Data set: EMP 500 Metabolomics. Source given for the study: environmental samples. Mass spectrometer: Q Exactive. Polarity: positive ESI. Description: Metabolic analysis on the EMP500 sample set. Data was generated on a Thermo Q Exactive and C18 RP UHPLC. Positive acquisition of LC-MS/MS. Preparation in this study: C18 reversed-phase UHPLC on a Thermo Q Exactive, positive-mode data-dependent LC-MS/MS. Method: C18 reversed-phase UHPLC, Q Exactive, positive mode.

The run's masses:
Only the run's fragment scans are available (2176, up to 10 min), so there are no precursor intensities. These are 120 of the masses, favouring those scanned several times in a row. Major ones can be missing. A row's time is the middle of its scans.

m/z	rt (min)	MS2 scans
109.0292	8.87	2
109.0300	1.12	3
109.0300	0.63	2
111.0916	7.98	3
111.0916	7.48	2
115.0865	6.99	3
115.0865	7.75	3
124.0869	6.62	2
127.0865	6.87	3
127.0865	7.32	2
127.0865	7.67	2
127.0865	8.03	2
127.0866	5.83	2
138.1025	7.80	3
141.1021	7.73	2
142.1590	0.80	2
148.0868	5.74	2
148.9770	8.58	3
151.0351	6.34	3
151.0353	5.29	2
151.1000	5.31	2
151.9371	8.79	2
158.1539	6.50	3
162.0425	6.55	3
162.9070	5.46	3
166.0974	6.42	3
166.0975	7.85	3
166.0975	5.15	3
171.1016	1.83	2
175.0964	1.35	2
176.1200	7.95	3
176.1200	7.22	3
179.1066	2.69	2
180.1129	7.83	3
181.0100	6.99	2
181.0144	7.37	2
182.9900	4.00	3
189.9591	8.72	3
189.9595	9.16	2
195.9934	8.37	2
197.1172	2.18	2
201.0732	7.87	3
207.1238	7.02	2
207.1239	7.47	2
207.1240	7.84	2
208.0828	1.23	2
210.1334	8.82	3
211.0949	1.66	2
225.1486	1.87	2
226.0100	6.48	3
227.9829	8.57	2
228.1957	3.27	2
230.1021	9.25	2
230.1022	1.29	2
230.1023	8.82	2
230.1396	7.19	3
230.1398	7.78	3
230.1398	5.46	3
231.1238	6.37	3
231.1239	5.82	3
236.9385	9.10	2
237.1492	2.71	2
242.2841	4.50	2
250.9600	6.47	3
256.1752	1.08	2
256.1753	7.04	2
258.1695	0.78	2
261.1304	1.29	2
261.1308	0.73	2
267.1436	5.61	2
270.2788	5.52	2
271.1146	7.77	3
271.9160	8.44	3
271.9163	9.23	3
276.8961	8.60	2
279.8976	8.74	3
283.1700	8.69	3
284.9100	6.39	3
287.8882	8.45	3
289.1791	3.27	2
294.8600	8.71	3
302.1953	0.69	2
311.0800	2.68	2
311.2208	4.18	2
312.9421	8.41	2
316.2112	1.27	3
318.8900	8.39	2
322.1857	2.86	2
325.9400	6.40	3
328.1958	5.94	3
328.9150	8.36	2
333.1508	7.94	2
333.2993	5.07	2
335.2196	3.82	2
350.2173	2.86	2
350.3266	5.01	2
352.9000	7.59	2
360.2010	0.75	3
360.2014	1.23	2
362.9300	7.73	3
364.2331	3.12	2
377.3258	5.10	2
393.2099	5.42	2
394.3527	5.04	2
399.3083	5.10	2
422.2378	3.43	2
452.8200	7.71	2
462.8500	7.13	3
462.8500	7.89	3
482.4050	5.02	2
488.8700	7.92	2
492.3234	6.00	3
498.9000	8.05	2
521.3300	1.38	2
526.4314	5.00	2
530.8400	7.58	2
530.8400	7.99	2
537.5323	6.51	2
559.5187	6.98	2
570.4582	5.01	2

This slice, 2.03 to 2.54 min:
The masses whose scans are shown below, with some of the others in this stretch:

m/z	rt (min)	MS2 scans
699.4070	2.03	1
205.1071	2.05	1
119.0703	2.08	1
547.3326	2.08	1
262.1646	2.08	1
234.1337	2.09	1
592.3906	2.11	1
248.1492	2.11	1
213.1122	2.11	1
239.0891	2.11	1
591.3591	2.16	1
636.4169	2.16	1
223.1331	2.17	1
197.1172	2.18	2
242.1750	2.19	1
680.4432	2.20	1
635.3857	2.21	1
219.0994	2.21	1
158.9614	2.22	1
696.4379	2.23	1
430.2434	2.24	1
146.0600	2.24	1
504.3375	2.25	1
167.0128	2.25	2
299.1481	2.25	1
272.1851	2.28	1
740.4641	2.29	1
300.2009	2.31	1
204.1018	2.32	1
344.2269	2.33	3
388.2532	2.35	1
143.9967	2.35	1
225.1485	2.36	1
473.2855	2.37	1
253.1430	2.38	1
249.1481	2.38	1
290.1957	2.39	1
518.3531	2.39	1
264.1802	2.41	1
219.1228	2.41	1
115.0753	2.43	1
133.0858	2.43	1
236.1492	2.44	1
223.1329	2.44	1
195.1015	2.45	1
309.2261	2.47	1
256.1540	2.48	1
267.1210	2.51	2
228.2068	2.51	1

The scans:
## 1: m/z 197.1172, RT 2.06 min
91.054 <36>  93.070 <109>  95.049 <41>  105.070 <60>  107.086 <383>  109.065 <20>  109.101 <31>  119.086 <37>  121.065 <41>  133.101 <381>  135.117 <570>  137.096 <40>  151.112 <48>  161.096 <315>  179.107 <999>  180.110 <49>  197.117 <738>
C11H16O3, seen as [M+H]+. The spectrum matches Loliolide, C12(C)CC(O)CC(C)(C)C1=CC(=O)O2 (MSI level 2). (Benzofurans).
Peak assignments: 91.054 = C7H7+ (C4H10O3 lost); 93.070 = C7H9+ (C4H8O3 lost); 95.049 = C6H7O+ (C5H10O2 lost); 105.070 = C8H9+ (C3H8O3 lost); 107.086 = C8H11+ (C3H6O3 lost); 109.065 = C7H9O+ (C4H8O2 lost); 109.101 = C8H13+ (C3H4O3 lost); 119.086 = C9H11+ (C2H6O3 lost); 121.065 = C8H9O+ (C3H8O2 lost); 133.101 = C10H13+ (CH2O2 + H2O lost); 135.117 = C10H15+ (CH2O3 lost); 137.096 = C9H13O+ (C2H4O2 lost); 151.112 = C10H15O+ (CH2O2 lost); 161.096 = C11H13O+ (2 H2O lost); 179.107 = C11H15O2+ (H2O lost); 197.117 = C11H17O3+ (precursor)

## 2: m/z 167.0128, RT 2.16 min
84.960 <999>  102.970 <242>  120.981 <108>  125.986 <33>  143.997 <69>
Reads as inorganic or metal-containing ion.

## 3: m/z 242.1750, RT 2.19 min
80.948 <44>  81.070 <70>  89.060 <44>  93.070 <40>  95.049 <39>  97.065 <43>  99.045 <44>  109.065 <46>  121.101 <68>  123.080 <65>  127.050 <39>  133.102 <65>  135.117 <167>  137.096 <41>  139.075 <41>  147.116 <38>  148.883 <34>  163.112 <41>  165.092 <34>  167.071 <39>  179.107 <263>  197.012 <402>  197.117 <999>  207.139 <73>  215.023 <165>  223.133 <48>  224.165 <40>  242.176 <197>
Likely formula C13H20O3 ([M+NH4]+, ion C13H24NO3+).
Peak assignments: 81.070 = C6H9+ (C7H15NO3 lost); 93.070 = C7H9+ (C6H15NO3 lost); 97.065 = C6H9O+ (C7H15NO2 lost); 99.045 = C5H7O2+ (C8H17NO lost); 109.065 = C7H9O+ (C6H15NO2 lost); 121.101 = C9H13+ (C4H11NO3 lost); 123.080 = C8H11O+ (C5H13NO2 lost); 133.102 = C10H13+; 135.117 = C10H15+ (C3H9NO3 lost); 137.096 = C9H13O+ (C4H11NO2 lost); 139.075 = C8H11O2+ (C5H13NO lost); 163.112 = C11H15O+; 179.107 = C11H15O2+; 197.117 = C11H17O3+ (C2H7N lost); 207.139 = C13H19O2+ (H2O + NH3 lost); 242.176 = C13H24NO3+ (precursor)

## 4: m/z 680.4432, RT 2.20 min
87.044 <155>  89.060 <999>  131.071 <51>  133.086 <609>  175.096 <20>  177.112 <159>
Likely formula C30H62O15 ([M+NH4]+, ion C30H66NO15+). Likely class: Organooxygen compounds.
Peak assignments: 87.044 = C4H7O2+; 89.060 = C4H9O2+; 131.071 = C6H11O3+; 133.086 = C6H13O3+; 177.112 = C8H17O4+
Candidates for C30H62O15 [M+NH4]+, with the chance of each: CCOCCOCCOCCOCCOCCOCCOCCOCCOCCOCCOCCOCCOCCOCCO: 0.43; OCCOCCOCCOCCOCCOCCOCCCCOCCOCCOCCOCCOCCOCCOCCO: 0.17; other: 0.40

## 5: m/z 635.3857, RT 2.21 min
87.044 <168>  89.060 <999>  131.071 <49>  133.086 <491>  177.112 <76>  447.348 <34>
Likely HO-PEG14-OH, OCCOCCOCCOCCOCCOCCOCCOCCOCCOCCOCCOCCOCCOCCO (C28H58O15, [M+H]+). Likely class: Organooxygen compounds.
Peak assignments: 87.044 = C4H7O2+; 89.060 = C4H9O2+ (piece *CCOCCO); 131.071 = C6H11O3+; 133.086 = C6H13O3+ (piece *CCOCCOCCO); 177.112 = C8H17O4+ (piece *CCOCCOCCOCCO)
Candidates for C28H58O15 [M+H]+, with the chance of each: HO-PEG14-OH, OCCOCCOCCOCCOCCOCCOCCOCCOCCOCCOCCOCCOCCOCCO: 0.83; other: 0.17

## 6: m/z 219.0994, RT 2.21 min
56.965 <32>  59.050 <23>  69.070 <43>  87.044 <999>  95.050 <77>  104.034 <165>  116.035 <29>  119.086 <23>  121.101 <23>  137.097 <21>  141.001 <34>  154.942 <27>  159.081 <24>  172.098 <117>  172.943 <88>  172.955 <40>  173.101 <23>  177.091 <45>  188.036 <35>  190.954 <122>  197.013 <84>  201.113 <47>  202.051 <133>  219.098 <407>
Comes out with scan 1, and together they fit one molecule, C11H16O3, as [M+H]+ there and [M+Na]+ here. Without that clue: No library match. Formula: undetermined. By mass alone: 104.034 C3H6NO3+, 95.050 C6H7O+, 87.044 C4H7O2+.

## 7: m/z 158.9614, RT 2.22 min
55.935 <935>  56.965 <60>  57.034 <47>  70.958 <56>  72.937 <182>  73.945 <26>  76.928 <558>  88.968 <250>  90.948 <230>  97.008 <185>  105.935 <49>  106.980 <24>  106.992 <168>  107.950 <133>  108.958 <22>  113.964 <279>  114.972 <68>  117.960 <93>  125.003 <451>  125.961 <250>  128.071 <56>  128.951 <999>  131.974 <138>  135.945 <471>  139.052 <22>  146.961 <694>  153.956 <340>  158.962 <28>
Reads as salt cluster ion.

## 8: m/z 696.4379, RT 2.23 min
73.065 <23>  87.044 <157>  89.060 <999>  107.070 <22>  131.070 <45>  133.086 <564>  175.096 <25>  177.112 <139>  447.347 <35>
Likely HO-PEG15-OH, OCCOCCOCCOCCOCCOCCOCCOCCOCCOCCOCCOCCOCCOCCOCCO (C30H62O16, [M+NH4]+). Likely class: Organooxygen compounds.
Peak assignments: 87.044 = C4H7O2+; 89.060 = C4H9O2+ (piece *CCOCCO); 131.070 = C6H11O3+; 133.086 = C6H13O3+ (piece *CCOCCOCCO); 177.112 = C8H17O4+ (piece *CCOCCOCCOCCO)
Candidates for C30H62O16 [M+NH4]+, with the chance of each: HO-PEG15-OH, OCCOCCOCCOCCOCCOCCOCCOCCOCCOCCOCCOCCOCCOCCOCCO: 0.89; other: 0.11

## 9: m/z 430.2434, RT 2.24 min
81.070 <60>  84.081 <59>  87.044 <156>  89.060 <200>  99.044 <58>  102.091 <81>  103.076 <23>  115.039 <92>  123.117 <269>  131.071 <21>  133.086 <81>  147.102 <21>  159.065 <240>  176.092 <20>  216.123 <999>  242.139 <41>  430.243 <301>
Tentatively COC(=O)CCC(=O)OCCN1C(C)(C)CC(OC(=O)CCC(=O)OC)CC1(C)C (C21H35NO8, [M+H]+).
Peak assignments: 81.070 = C6H9+; 84.081 = C5H10N+; 87.044 = C4H7O2+; 89.060 = C4H9O2+; 99.044 = C5H7O2+; 102.091 = C5H12NO+; 115.039 = C5H7O3+; 123.117 = C9H15+; 133.086 = C6H13O3+; 159.065 = C7H11O4+; 216.123 = C10H18NO4+; 242.139 = C12H20NO4+ (C9H16O4 lost); 430.243 = C21H36NO8+ (precursor)
Candidates for C21H35NO8 [M+H]+, with the chance of each: COC(=O)CCC(=O)OCCN1C(C)(C)CC(OC(=O)CCC(=O)OC)CC1(C)C: 0.65; other: 0.35

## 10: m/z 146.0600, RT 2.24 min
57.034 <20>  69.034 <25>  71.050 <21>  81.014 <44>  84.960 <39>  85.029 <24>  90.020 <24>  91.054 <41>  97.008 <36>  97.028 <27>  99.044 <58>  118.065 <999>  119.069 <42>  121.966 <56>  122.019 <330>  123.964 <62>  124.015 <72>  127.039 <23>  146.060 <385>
Composition C9H8NO+; not identified further. Likely class: Indoles and derivatives.
Peak assignments: 91.054 = C7H7+ (C2HNO lost); 118.065 = C8H8N+ (CO lost); 146.060 = C9H8NO+ (precursor)

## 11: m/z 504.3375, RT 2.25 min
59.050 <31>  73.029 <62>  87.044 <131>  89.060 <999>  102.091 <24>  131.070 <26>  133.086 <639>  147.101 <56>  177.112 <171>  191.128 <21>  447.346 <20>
Likely formula C22H46O11 ([M+NH4]+, ion C22H50NO11+). Likely class: Organooxygen compounds.
Peak assignments: 73.029 = C3H5O2+; 87.044 = C4H7O2+; 89.060 = C4H9O2+; 133.086 = C6H13O3+; 147.101 = C7H15O3+; 177.112 = C8H17O4+
Candidates for C22H46O11 [M+NH4]+, with the chance of each: CC(O)COC(C)COCCOCCOCCOCCOCCOCCOCCOCCO (in silico): 0.08; COCCOCCOCCOCCOCCOCCOCCOCCOCCOCCOC: 0.08; COCCOCCOCCOCCOCCOCCOCCOCCOCCOCCCO: 0.03; other: 0.81

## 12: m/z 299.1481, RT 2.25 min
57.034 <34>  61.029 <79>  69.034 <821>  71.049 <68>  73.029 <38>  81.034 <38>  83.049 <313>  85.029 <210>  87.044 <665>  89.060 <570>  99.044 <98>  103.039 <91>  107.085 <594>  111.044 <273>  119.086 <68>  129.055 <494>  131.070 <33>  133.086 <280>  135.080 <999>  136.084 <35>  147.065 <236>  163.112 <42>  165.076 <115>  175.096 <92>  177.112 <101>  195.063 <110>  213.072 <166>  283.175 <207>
Likely formula C15H22O6 ([M+H]+, ion C15H23O6+).
Peak assignments: 61.029 = C2H5O2+; 69.034 = C4H5O+; 71.049 = C4H7O+; 83.049 = C5H7O+; 85.029 = C4H5O2+; 87.044 = C4H7O2+; 89.060 = C4H9O2+; 99.044 = C5H7O2+; 103.039 = C4H7O3+ (C11H16O3 lost); 107.085 = C8H11+ (C7H12O6 lost); 111.044 = C6H7O2+ (C9H16O4 lost); 119.086 = C9H11+ (C6H12O6 lost); 129.055 = C6H9O3+ (C9H14O3 lost); 133.086 = C6H13O3+ (C9H10O3 lost); 135.080 = C9H11O+ (C6H12O5 lost); 147.065 = C6H11O4+ (C9H12O2 lost); 163.112 = C11H15O+ (C4H8O5 lost); 165.076 = C6H13O5+ (C9H10O lost); 175.096 = C8H15O4+ (C7H8O2 lost); 177.112 = C8H17O4+ (C7H6O2 lost)
Candidates for C15H22O6 [M+H]+, with the chance of each: Cc1ccc(C2OCC(O)C(C(O)C(O)CO)O2)cc1C: 0.14; Cc1ccc(C2OC(CO)C(O)C(C(O)CO)O2)cc1C: 0.11; Cc1ccc(C2OCC(O)C(C(O)C(O)CO)O2)c(C)c1: 0.05; other: 0.70

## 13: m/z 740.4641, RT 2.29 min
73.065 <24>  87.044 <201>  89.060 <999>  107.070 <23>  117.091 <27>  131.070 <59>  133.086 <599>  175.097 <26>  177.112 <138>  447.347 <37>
Likely HO-PEG16-OH, OCCOCCOCCOCCOCCOCCOCCOCCOCCOCCOCCOCCOCCOCCOCCOCCO (C32H66O17, [M+NH4]+). Likely class: Organooxygen compounds.
Peak assignments: 87.044 = C4H7O2+; 89.060 = C4H9O2+ (piece *CCOCCO); 131.070 = C6H11O3+; 133.086 = C6H13O3+ (piece *CCOCCOCCO); 177.112 = C8H17O4+ (piece *CCOCCOCCOCCO)
Candidates for C32H66O17 [M+NH4]+, with the chance of each: HO-PEG16-OH, OCCOCCOCCOCCOCCOCCOCCOCCOCCOCCOCCOCCOCCOCCOCCOCCO: 0.84; other: 0.16

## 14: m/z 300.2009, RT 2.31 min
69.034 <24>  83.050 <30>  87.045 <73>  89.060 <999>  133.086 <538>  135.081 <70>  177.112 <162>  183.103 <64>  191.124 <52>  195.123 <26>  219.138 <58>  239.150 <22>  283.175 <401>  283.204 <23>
C12H26O7, seen as [M+NH4]+; assigned to Hexaethylene glycol, OCCOCCOCCOCCOCCOCCO. Likely class: Organooxygen compounds.
Peak assignments: 87.045 = C4H7O2+; 89.060 = C4H9O2+ (piece *CCOCCO); 133.086 = C6H13O3+ (piece *CCOCCOCCO); 135.081 = C9H11O+; 283.175 = C12H27O7+ (NH3 lost)
Candidates for C12H26O7 [M+NH4]+, with the chance of each: Hexaethylene glycol, OCCOCCOCCOCCOCCOCCO: 0.92; other: 0.08

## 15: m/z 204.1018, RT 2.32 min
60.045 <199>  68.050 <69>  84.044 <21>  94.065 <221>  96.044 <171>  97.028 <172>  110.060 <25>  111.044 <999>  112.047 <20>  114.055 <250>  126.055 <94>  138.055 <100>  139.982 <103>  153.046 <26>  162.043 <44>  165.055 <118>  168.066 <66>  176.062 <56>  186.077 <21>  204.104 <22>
Likely formula C12H13NO2 ([M+H]+, ion C12H14NO2+).
Peak assignments: 60.045 = C2H6NO+ (C10H8O lost); 68.050 = C4H6N+ (C8H8O2 lost); 94.065 = C6H8N+ (C6H6O2 lost); 96.044 = C5H6NO+ (C7H8O lost); 97.028 = C5H5O2+ (C7H9N lost); 111.044 = C6H7O2+ (C6H7N lost); 114.055 = C5H8NO2+ (C7H6 lost); 126.055 = C6H8NO2+ (C6H6 lost); 138.055 = C7H8NO2+ (C5H6 lost); 204.104 = C12H14NO2+ (precursor)
Candidates for C12H13NO2 [M+H]+, with the chance of each: 5-methyl-N-phenyl-2,3-dihydrofuran-4-carboxamide, CC1=C(C(=O)Nc2ccccc2)CCO1: 0.21; other: 0.79

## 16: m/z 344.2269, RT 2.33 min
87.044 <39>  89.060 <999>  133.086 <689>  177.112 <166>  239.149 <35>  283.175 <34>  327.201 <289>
C14H30O8, seen as [M+NH4]+; assigned to heptaethylene glycol, OCCOCCOCCOCCOCCOCCOCCO. Likely class: Organooxygen compounds.
Peak assignments: 89.060 = C4H9O2+ (piece *CCOCCO); 133.086 = C6H13O3+ (piece *CCOCCOCCO); 177.112 = C8H17O4+ (piece *CCOCCOCCOCCO); 327.201 = C14H31O8+ (NH3 lost)
Candidates for C14H30O8 [M+NH4]+, with the chance of each: heptaethylene glycol, OCCOCCOCCOCCOCCOCCOCCO: 0.96; other: 0.04

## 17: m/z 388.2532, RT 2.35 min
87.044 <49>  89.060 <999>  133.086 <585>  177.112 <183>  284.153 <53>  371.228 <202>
C16H34O9, seen as [M+NH4]+; assigned to Octaethylene glycol, OCCOCCOCCOCCOCCOCCOCCOCCO. Likely class: Organooxygen compounds.
Peak assignments: 87.044 = C4H7O2+; 89.060 = C4H9O2+ (piece *CCOCCO); 133.086 = C6H13O3+ (piece *CCOCCOCCO); 177.112 = C8H17O4+ (piece *CCOCCOCCOCCO); 371.228 = C16H35O9+ (NH3 lost)
Candidates for C16H34O9 [M+NH4]+, with the chance of each: Octaethylene glycol, OCCOCCOCCOCCOCCOCCOCCOCCO: 0.91; other: 0.09

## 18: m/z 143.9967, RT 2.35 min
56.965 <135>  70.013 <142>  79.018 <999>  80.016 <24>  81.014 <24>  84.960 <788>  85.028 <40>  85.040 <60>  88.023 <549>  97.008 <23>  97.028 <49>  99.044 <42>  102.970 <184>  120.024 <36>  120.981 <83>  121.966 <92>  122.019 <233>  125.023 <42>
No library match. Formula: undetermined. By mass alone: 79.018 C5H3O+.

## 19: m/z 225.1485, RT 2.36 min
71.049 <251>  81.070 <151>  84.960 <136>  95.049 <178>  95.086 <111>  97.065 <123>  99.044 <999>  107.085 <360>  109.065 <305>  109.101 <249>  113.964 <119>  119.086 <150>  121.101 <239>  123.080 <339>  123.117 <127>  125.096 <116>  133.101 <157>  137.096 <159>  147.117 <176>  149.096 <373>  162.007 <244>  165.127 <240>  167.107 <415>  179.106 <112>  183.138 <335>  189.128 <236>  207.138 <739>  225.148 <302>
Likely formula C13H20O3 ([M+H]+, ion C13H21O3+).
Peak assignments: 71.049 = C4H7O+ (C9H14O2 lost); 81.070 = C6H9+ (C7H12O3 lost); 95.049 = C6H7O+ (C7H14O2 lost); 95.086 = C7H11+ (C6H10O3 lost); 97.065 = C6H9O+ (C7H12O2 lost); 99.044 = C5H7O2+ (C8H14O lost); 107.085 = C8H11+ (C5H10O3 lost); 109.065 = C7H9O+ (C6H12O2 lost); 109.101 = C8H13+ (C5H8O3 lost); 119.086 = C9H11+ (C4H10O3 lost); 121.101 = C9H13+ (C4H8O3 lost); 123.080 = C8H11O+ (C5H10O2 lost); 123.117 = C9H15+ (C4H6O3 lost); 125.096 = C8H13O+ (C5H8O2 lost); 133.101 = C10H13+ (C3H8O3 lost); 137.096 = C9H13O+ (C4H8O2 lost); 147.117 = C11H15+ (C2H6O3 lost); 149.096 = C10H13O+ (C3H8O2 lost); 165.127 = C11H17O+ (C2H4O2 lost); 167.107 = C10H15O2+ (C3H6O lost); 179.106 = C11H15O2+ (C2H6O lost); 183.138 = C11H19O2+ (C2H2O lost); 189.128 = C13H17O+ (2 H2O lost); 207.138 = C13H19O2+ (H2O lost); 225.148 = C13H21O3+ (precursor)

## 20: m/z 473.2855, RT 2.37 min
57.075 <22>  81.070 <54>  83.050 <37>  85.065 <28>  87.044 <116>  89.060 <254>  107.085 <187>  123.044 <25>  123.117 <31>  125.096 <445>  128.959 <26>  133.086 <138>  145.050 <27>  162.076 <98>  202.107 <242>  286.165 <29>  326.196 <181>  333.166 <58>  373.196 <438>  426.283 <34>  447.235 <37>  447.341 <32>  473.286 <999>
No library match. Ranked ion formulas (unconfirmed): C23H41N2O8+ 0.63. Assuming C23H41N2O8+: assigned ions: 373.196 C17H29N2O7+, 333.166 C14H25N2O7+, 326.196 C17H28NO5+, 286.165 C14H24NO5+, 202.107 C9H16NO4+, 162.076 C6H12NO4+, 145.050 C6H9O4+, 133.086 C6H13O3+, 125.096 C8H13O+, 123.117 C9H15+, 123.044 C7H7O2+, 107.085 C8H11+, 89.060 C4H9O2+, 87.044 C4H7O2+, 85.065 C5H9O+, 83.050 C5H7O+, 81.070 C6H9+.

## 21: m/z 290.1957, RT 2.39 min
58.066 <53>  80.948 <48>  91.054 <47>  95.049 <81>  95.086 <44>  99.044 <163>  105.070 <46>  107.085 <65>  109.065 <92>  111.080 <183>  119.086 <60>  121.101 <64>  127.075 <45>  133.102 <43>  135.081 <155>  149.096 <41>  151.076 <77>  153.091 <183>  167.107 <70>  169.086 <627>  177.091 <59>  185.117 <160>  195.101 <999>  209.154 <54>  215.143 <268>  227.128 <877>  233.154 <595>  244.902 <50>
Likely formula C14H24O5 ([M+NH4]+, ion C14H28NO5+).
Peak assignments: 91.054 = C7H7+; 95.049 = C6H7O+; 95.086 = C7H11+ (C7H17NO5 lost); 99.044 = C5H7O2+ (C9H21NO3 lost); 105.070 = C8H9+; 107.085 = C8H11+; 109.065 = C7H9O+; 111.080 = C7H11O+ (C7H17NO4 lost); 119.086 = C9H11+; 121.101 = C9H13+; 127.075 = C7H11O2+ (C7H17NO3 lost); 133.102 = C10H13+; 135.081 = C9H11O+; 149.096 = C10H13O+; 151.076 = C9H11O2+; 153.091 = C9H13O2+; 177.091 = C11H13O2+; 185.117 = C10H17O3+ (C4H11NO2 lost); 195.101 = C11H15O3+; 209.154 = C13H21O2+; 227.128 = C12H19O4+

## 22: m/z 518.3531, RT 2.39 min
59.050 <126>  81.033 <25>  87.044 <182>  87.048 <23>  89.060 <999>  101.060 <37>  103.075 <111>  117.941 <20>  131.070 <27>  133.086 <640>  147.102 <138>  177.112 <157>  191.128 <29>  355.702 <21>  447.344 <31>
Likely formula C23H48O11 ([M+NH4]+, ion C23H52NO11+). Likely class: Organooxygen compounds.
Peak assignments: 59.050 = C3H7O+; 87.044 = C4H7O2+; 89.060 = C4H9O2+; 103.075 = C5H11O2+; 133.086 = C6H13O3+; 147.102 = C7H15O3+; 177.112 = C8H17O4+

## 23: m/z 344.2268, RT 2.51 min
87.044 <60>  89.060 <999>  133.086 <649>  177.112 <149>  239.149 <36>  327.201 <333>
C14H30O8, seen as [M+NH4]+; assigned to heptaethylene glycol, OCCOCCOCCOCCOCCOCCOCCO. Likely class: Organooxygen compounds.
Peak assignments: 87.044 = C4H7O2+; 89.060 = C4H9O2+ (piece *CCOCCO); 133.086 = C6H13O3+ (piece *CCOCCOCCO); 177.112 = C8H17O4+ (piece *CCOCCOCCOCCO); 327.201 = C14H31O8+ (NH3 lost)
Candidates for C14H30O8 [M+NH4]+, with the chance of each: heptaethylene glycol, OCCOCCOCCOCCOCCOCCOCCO: 0.96; other: 0.04

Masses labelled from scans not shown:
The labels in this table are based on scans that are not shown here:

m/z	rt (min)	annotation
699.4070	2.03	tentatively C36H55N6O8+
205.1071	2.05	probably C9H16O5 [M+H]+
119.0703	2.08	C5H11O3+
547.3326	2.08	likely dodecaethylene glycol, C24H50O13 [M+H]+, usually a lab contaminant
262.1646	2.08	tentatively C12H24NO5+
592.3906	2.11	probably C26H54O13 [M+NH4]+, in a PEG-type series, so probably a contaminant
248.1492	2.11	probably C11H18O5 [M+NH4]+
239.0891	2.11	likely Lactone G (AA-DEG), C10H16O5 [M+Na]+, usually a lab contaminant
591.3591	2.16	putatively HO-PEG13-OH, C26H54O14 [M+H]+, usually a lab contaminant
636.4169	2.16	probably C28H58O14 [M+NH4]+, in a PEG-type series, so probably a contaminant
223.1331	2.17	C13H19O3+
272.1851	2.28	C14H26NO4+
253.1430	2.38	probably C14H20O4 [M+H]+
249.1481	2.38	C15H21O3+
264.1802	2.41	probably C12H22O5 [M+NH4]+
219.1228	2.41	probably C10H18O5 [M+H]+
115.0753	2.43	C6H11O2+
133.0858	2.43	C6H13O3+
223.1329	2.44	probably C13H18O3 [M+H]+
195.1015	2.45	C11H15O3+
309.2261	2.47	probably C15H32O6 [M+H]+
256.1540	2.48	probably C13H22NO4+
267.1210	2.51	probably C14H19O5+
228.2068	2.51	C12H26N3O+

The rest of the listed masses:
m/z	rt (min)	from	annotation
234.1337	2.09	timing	probably [M+NH4]+ of the molecule that gives 239.0891 (likely Lactone G (AA-DEG)), usually a lab contaminant
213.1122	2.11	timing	probably [M+H-H2O]+ of the molecule that gives 248.1492 (C11H18O5)
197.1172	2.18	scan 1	putatively Loliolide, C11H16O3 [M+H]+
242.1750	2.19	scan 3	probably C13H20O3 [M+NH4]+
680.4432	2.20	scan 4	probably C30H62O15 [M+NH4]+, in a PEG-type series, so probably a contaminant
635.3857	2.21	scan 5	likely HO-PEG14-OH, C28H58O15 [M+H]+, usually a lab contaminant
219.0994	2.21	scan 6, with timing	probably [M+Na]+ of the molecule that gives 197.1172 (putatively Loliolide)
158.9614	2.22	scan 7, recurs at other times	probably a salt cluster ion (perhaps background, or a peak's tail)
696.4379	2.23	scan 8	likely HO-PEG15-OH, C30H62O16 [M+NH4]+, usually a lab contaminant
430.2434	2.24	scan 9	tentatively COC(=O)CCC(=O)OCCN1C(C)(C)CC(OC(=O)CCC(=O)OC)CC1(C)C, C21H35NO8 [M+H]+, usually a lab contaminant
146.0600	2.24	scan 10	C9H8NO+
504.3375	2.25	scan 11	probably C22H46O11 [M+NH4]+, in a PEG-type series, so probably a contaminant
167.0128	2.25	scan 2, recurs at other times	probably an inorganic or metal-containing ion (perhaps background, or a peak's tail)
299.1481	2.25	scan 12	probably C15H22O6 [M+H]+
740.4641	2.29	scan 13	likely HO-PEG16-OH, C32H66O17 [M+NH4]+, usually a lab contaminant
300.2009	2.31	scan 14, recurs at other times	Hexaethylene glycol, C12H26O7 [M+NH4]+, usually a lab contaminant (perhaps background, or a peak's tail)
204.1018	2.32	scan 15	probably C12H13NO2 [M+H]+
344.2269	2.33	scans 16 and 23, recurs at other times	heptaethylene glycol, C14H30O8 [M+NH4]+, usually a lab contaminant (perhaps background, or a peak's tail)
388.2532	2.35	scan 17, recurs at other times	Octaethylene glycol, C16H34O9 [M+NH4]+, usually a lab contaminant (perhaps background, or a peak's tail)
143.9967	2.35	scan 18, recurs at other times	unassigned (perhaps background, or a peak's tail)
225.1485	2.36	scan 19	probably C13H20O3 [M+H]+
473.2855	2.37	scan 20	unassigned
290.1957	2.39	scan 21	probably C14H24O5 [M+NH4]+
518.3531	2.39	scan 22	probably C23H48O11 [M+NH4]+
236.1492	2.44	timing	probably [M+NH4]+ of the molecule that gives 219.1228 (C10H18O5)

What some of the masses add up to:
- At 2.11 min, 2 masses probably come from one molecule, C11H18O5: 248.1492 [M+NH4]+ and 213.1122 [M+H-H2O]+.
- At 2.11 min, 2 masses probably come from one molecule, likely Lactone G (AA-DEG) (C10H16O5), usually a lab contaminant: 239.0891 [M+Na]+ and 234.1337 [M+NH4]+.
- At 2.18 min, 2 masses probably come from one molecule, putatively Loliolide (C11H16O3): 197.1172 [M+H]+ and 219.0994 [M+Na]+.
- At 2.41 min, 2 masses probably come from one molecule, C10H18O5: 219.1228 [M+H]+ and 236.1492 [M+NH4]+.